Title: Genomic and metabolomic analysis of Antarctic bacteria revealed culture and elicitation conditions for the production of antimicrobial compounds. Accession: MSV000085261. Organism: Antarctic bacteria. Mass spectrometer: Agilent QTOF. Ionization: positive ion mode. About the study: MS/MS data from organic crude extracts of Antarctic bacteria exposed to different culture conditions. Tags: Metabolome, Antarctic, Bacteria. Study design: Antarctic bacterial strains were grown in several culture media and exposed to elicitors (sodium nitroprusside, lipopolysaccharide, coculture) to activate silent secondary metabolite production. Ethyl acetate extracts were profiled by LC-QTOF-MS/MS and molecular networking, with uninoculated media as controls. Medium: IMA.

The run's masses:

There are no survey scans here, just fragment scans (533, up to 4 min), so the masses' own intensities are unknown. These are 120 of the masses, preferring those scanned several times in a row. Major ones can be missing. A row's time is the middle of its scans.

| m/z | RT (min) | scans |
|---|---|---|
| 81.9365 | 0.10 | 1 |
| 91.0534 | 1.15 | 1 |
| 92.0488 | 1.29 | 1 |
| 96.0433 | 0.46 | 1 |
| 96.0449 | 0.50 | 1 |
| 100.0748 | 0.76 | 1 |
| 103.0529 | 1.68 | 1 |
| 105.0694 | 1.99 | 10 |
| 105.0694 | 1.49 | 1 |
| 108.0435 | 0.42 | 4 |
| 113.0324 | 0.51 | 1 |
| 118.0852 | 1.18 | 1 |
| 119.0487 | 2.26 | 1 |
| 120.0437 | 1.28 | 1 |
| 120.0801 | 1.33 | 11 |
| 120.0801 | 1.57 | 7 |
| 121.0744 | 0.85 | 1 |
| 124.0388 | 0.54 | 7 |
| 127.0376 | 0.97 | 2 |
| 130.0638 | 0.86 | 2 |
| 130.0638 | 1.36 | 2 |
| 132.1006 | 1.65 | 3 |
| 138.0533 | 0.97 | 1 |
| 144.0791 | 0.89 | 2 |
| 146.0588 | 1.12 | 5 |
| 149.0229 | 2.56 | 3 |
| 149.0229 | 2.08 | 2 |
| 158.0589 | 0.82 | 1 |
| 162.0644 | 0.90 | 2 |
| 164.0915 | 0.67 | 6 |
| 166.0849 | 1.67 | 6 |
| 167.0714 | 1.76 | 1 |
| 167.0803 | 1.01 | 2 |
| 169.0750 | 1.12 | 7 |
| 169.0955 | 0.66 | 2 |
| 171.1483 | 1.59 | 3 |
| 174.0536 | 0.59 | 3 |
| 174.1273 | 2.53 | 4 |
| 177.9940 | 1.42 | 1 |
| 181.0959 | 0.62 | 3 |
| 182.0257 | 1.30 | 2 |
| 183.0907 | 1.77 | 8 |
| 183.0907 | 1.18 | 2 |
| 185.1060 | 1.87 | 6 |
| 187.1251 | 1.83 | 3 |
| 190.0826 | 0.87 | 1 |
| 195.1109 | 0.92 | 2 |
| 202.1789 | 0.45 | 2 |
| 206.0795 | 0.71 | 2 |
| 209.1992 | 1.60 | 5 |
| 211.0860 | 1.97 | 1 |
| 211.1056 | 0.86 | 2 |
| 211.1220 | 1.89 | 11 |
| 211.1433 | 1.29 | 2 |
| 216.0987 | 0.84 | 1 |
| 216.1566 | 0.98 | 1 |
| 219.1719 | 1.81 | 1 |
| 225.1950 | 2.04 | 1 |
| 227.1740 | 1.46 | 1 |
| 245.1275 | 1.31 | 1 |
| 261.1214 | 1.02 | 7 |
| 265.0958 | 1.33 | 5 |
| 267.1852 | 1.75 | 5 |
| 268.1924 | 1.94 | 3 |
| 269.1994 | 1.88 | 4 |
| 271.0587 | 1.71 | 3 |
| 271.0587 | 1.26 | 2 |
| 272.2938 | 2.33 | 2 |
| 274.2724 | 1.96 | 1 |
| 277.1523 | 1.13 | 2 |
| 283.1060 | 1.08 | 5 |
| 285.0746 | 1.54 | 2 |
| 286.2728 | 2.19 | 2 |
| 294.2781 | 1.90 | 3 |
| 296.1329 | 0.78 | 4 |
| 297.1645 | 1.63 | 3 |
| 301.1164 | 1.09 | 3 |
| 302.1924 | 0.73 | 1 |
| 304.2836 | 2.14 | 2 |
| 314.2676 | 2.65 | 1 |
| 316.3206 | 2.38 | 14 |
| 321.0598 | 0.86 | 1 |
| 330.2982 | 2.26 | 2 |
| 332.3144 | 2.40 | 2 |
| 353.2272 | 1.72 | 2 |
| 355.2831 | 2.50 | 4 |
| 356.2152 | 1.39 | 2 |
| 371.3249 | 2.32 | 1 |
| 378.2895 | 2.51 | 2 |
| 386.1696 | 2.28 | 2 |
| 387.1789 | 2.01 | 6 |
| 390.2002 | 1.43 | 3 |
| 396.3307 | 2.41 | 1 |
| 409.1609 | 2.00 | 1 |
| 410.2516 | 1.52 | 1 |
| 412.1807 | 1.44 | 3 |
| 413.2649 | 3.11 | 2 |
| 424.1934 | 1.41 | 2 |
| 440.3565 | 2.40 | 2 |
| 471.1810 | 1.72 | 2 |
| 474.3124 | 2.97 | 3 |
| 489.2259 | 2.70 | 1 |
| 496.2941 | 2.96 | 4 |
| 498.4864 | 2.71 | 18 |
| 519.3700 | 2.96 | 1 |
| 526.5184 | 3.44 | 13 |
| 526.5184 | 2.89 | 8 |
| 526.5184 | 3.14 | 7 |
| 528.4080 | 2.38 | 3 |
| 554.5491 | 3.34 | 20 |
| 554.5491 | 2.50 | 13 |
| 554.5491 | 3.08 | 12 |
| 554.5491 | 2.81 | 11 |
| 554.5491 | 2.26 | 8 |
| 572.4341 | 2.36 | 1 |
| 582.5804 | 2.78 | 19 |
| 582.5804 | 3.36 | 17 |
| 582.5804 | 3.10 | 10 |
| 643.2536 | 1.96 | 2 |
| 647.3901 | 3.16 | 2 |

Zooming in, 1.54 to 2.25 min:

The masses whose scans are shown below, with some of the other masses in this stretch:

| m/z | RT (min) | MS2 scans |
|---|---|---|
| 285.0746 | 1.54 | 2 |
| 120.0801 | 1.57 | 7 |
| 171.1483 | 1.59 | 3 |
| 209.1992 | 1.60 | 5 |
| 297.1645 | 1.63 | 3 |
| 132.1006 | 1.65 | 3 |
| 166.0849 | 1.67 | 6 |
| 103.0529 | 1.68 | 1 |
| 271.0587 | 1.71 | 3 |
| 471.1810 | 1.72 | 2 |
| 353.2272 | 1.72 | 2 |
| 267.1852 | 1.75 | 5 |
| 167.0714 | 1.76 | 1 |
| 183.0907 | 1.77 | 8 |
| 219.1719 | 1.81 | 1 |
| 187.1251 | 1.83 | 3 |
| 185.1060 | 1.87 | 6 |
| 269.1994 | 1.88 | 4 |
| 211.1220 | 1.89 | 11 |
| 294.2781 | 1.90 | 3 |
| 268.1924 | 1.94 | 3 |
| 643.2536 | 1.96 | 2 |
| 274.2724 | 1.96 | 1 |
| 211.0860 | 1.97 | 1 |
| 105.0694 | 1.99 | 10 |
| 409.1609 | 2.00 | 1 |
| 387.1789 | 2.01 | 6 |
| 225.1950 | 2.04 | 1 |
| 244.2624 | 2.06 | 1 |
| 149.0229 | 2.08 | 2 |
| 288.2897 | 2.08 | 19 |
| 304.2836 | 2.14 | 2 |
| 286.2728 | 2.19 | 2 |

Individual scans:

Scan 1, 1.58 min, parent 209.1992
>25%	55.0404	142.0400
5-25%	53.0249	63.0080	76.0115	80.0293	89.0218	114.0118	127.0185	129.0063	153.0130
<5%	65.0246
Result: Tentative composition C13H25N2+. This scan alone may not settle the call. Much of the strong signal is not assigned to this ion.

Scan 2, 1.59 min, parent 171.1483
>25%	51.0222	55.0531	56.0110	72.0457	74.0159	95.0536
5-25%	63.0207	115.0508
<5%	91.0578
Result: C9H19N2O+; most likely C9H18N2O as [M+H]+. No structure assigned.

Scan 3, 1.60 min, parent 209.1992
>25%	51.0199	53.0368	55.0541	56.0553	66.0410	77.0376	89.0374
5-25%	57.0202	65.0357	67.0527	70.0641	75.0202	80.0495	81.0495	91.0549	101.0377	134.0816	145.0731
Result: Ion formula C13H25N2+; adduct and structure open. This scan alone may not settle the call. Estimated probability 0.96.
Structure candidates for C13H24N2 [M+H]+, most likely first: N,N'-dicyclohexylmethanimidamide, C(=NC1CCCCC1)NC1CCCCC1, p=13% | something else, p=87%
Assigned peaks: m/z 91.0549 C7H7+ | m/z 89.0374 C7H5+ | m/z 80.0495 C5H6N+ | m/z 77.0376 C6H5+ | m/z 70.0641 C4H8N+ | m/z 67.0527 C5H7+ | m/z 55.0541 C4H7+ | m/z 53.0368 C4H5+

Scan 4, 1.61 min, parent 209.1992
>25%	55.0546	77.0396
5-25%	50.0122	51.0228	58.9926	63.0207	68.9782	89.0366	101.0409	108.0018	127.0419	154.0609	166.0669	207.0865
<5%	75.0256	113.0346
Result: Ion formula C13H25N2+; adduct and structure open. This scan alone may not settle the call. Estimated probability 0.96.
Structure candidates for C13H24N2 [M+H]+, most likely first: N,N'-dicyclohexylmethanimidamide, C(=NC1CCCCC1)NC1CCCCC1, p=13% | something else, p=87%
Assigned peaks: m/z 77.0396 C6H5+ | m/z 55.0546 C4H7+ | m/z 51.0228 C4H3+

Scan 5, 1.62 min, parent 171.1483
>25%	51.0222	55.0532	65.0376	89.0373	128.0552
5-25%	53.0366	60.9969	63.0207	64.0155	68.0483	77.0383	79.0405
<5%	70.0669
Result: Tentative composition C9H19N2O+. Estimated probability 0.63.
Structure candidates for C9H18N2O [M+H]+, most likely first: O-[[(1Z)-cycloocten-1-yl]methylamino]hydroxylamine, NONCC1=CCCCCCC1, p=15% | something else, p=85%
Assigned peaks: m/z 89.0373 C7H5+ | m/z 77.0383 C6H5+ | m/z 68.0483 C4H6N+ | m/z 65.0376 C5H5+ | m/z 55.0532 C4H7+ | m/z 51.0222 C4H3+

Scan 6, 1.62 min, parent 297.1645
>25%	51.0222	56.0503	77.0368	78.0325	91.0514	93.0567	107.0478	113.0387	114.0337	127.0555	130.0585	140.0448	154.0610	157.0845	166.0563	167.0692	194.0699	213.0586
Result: Fragments with one fitting formula: 113.0387 C9H5+, 56.0503 C3H6N+. Formula: undetermined. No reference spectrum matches.

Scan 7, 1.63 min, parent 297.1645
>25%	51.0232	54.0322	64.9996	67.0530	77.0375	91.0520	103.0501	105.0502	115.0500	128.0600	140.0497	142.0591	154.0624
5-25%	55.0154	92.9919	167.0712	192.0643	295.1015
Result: Fragments with one fitting formula: 142.0591 C5H8N3O2+, 54.0322 C3H4N+, 51.0232 C4H3+. Formula: undetermined. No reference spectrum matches.

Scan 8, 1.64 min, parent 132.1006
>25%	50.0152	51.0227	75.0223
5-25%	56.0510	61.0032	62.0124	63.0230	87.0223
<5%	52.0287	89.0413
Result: Ion formula C6H14NO2+; adduct and structure open. This scan alone may not settle the call. Estimated probability 0.94.
Assigned peaks: m/z 63.0230 C5H3+ | m/z 51.0227 C4H3+

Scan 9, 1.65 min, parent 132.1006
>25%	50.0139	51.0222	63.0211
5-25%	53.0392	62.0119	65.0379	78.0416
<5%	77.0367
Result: Tentative composition C6H14NO2+. This scan alone may not settle the call. Estimated probability 0.90.
Assigned peaks: m/z 65.0379 C5H5+ | m/z 63.0211 C5H3+ | m/z 53.0392 C4H5+ | m/z 51.0222 C4H3+

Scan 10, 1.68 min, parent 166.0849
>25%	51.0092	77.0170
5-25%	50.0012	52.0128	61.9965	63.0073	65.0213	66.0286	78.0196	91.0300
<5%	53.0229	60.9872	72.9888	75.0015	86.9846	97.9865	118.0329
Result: C9H12NO2+; most likely C9H11NO2 as [M+H]+. No structure assigned. Much of the strong signal is not assigned to this ion.

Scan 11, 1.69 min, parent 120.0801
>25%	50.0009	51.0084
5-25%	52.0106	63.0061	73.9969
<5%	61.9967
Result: Ion formula C8H10N+; adduct and structure open. This scan alone may not settle the call. Much of the strong signal is not assigned to this ion.

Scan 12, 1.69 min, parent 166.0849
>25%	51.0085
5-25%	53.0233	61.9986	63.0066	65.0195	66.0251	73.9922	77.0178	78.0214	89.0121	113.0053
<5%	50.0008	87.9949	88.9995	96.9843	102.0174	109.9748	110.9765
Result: Ion formula C9H12NO2+; adduct and structure open. Much of the strong signal is not assigned to this ion.

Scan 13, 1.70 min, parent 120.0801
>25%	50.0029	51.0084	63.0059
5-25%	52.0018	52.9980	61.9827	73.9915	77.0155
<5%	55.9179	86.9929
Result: Ion formula C8H10N+; adduct and structure open. This scan alone may not settle the call. Much of the strong signal is not assigned to this ion.

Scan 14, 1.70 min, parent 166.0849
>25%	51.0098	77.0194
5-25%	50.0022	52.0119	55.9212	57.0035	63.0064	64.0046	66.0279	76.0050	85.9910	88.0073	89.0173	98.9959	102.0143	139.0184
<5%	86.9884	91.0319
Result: C9H12NO2+; most likely C9H11NO2 as [M+H]+. No structure assigned. Estimated probability 0.86.
Structure candidates for C9H11NO2 [M+H]+, most likely first: 4-(Dimethylamino)benzoic acid, CN(C)c1ccc(C(=O)O)cc1, p=16% | Phenylalanine, NC(Cc1ccccc1)C(=O)O, p=11% | Methyl 2-(methylamino)benzoate, CNc1ccccc1C(=O)OC, p=3% | something else, p=70%
Assigned peaks: m/z 50.0022 C3N+

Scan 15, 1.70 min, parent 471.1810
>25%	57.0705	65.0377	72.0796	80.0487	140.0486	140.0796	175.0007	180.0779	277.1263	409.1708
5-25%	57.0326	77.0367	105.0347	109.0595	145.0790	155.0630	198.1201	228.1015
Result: Fragments with one fitting formula: 72.0796 C4H10N+, 57.0705 C4H9+, 57.0326 C3H5O+. Formula: undetermined. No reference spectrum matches.

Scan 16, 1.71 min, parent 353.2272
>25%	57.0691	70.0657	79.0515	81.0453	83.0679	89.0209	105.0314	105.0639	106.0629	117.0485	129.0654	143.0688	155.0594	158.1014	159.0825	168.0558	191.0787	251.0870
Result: Fragments with one fitting formula: 105.0639 C3H9N2O2+, 81.0453 C4H5N2+, 70.0657 C4H8N+, 57.0691 C4H9+. Formula: undetermined. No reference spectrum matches.

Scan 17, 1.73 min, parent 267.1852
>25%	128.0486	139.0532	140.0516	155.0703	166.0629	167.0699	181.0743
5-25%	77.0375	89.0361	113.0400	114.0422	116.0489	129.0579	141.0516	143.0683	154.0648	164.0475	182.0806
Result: Reads as calcium adduct ion (CaC14H29NO+). Estimated probability 0.55.

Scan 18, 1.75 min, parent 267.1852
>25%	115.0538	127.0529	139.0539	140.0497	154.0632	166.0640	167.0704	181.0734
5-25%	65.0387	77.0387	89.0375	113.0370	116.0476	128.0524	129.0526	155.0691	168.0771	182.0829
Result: Reads as calcium adduct ion (CaC14H29NO+). Estimated probability 0.55.

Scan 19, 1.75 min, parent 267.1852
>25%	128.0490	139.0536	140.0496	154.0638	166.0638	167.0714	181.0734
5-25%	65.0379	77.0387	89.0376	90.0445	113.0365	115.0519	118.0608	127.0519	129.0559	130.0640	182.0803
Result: Reads as calcium adduct ion (CaC14H29NO+). Estimated probability 0.55.

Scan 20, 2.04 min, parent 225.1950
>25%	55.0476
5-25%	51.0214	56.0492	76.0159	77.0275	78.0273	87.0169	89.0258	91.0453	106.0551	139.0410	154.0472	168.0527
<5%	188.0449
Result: Ion formula C13H25N2O+; adduct and structure open. This scan alone may not settle the call. Much of the strong signal is not assigned to this ion.

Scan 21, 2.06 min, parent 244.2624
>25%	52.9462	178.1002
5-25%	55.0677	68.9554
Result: Tentative composition C15H34NO+. Much of the strong signal is not assigned to this ion.

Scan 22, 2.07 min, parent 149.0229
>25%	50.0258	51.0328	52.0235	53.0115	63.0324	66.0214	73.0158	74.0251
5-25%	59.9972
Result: Tentative composition C8H5O3+. Much of the strong signal is not assigned to this ion.

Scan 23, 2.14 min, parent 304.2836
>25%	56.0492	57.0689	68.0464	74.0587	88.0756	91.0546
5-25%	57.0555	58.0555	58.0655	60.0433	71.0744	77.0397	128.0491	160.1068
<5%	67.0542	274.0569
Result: C17H38NO3+; most likely C17H37NO3 as [M+H]+. No structure assigned. Estimated probability 0.73.
Structure candidates for C17H37NO3 [M+H]+, most likely first: N,N-bis(2-hydroxyethyl)tridecan-1-amine oxide, CCCCCCCCCCCCC[N+]([O-])(CCO)CCO, p=12% | CCCCCCCCCCCC[N+]([O-])(CCO)CCCO (in silico), p=3% | something else, p=85%
Assigned peaks: m/z 91.0546 C7H7+ | m/z 88.0756 C4H10NO+ | m/z 77.0397 C6H5+ | m/z 74.0587 C3H8NO+ | m/z 67.0542 C5H7+ | m/z 60.0433 C2H6NO+ | m/z 58.0655 C3H8N+ | m/z 57.0689 C4H9+ | m/z 56.0492 C3H6N+

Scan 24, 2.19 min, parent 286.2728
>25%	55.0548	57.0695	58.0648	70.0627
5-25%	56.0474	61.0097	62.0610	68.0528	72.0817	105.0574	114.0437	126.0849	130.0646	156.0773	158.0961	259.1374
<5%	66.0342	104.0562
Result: C17H36NO2+; most likely C17H35NO2 as [M+H]+. No structure assigned.

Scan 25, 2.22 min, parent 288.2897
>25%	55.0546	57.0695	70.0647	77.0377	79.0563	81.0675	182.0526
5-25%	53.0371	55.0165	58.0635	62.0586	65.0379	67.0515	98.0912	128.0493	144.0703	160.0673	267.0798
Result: Tentative composition C17H38NO2+. Estimated probability 0.80.
Structure candidates for C17H34O2 [M+NH4]+, most likely first: heptadec-10-ene-8,9-diol, CCCCCCC=CC(O)C(O)CCCCCCC, p=16% | something else, p=84%
Assigned peaks: m/z 70.0647 C4H8N+ | m/z 65.0379 C5H5+ | m/z 62.0586 C2H8NO+ | m/z 58.0635 C3H8N+ | m/z 57.0695 C4H9+ | m/z 55.0546 C4H7+ | m/z 55.0165 C3H3O+ | m/z 53.0371 C4H5+

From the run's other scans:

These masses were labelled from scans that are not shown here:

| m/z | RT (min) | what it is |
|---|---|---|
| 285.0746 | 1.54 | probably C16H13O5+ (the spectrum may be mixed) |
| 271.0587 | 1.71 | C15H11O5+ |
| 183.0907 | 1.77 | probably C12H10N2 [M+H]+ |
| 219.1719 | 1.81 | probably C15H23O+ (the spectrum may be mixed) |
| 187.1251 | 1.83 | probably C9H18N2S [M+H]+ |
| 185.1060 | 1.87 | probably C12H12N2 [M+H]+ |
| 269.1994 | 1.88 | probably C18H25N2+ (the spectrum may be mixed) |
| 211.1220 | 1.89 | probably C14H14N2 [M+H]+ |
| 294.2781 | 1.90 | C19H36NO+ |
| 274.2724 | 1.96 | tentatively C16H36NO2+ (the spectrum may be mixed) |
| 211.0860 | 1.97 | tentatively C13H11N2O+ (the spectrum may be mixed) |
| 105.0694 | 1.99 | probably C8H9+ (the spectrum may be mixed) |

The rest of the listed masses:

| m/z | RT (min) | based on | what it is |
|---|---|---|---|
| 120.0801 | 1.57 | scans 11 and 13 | probably C8H10N+ (the spectrum may be mixed) |
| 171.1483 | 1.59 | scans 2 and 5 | probably C9H18N2O [M+H]+ |
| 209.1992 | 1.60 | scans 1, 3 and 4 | tentatively C13H25N2+ (the spectrum may be mixed) |
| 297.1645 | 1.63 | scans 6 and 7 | unassigned |
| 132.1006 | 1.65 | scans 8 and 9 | probably C6H14NO2+ |
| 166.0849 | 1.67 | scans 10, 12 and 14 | probably C9H11NO2 [M+H]+ (the spectrum may be mixed) |
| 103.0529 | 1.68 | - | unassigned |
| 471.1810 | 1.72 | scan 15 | unassigned |
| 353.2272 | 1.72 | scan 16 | unassigned |
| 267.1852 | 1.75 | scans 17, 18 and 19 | probably a calcium adduct ion |
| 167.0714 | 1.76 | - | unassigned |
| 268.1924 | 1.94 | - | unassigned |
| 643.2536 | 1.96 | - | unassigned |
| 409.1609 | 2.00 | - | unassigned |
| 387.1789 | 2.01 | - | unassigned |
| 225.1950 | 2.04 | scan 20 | probably C13H25N2O+ (the spectrum may be mixed) |
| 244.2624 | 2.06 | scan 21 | tentatively C15H34NO+ (the spectrum may be mixed) |
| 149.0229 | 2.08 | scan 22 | tentatively C8H5O3+ (the spectrum may be mixed) |
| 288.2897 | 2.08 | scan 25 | tentatively C17H38NO2+ |
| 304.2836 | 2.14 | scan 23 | probably C17H37NO3 [M+H]+ |
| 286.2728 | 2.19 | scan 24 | probably C17H35NO2 [M+H]+ |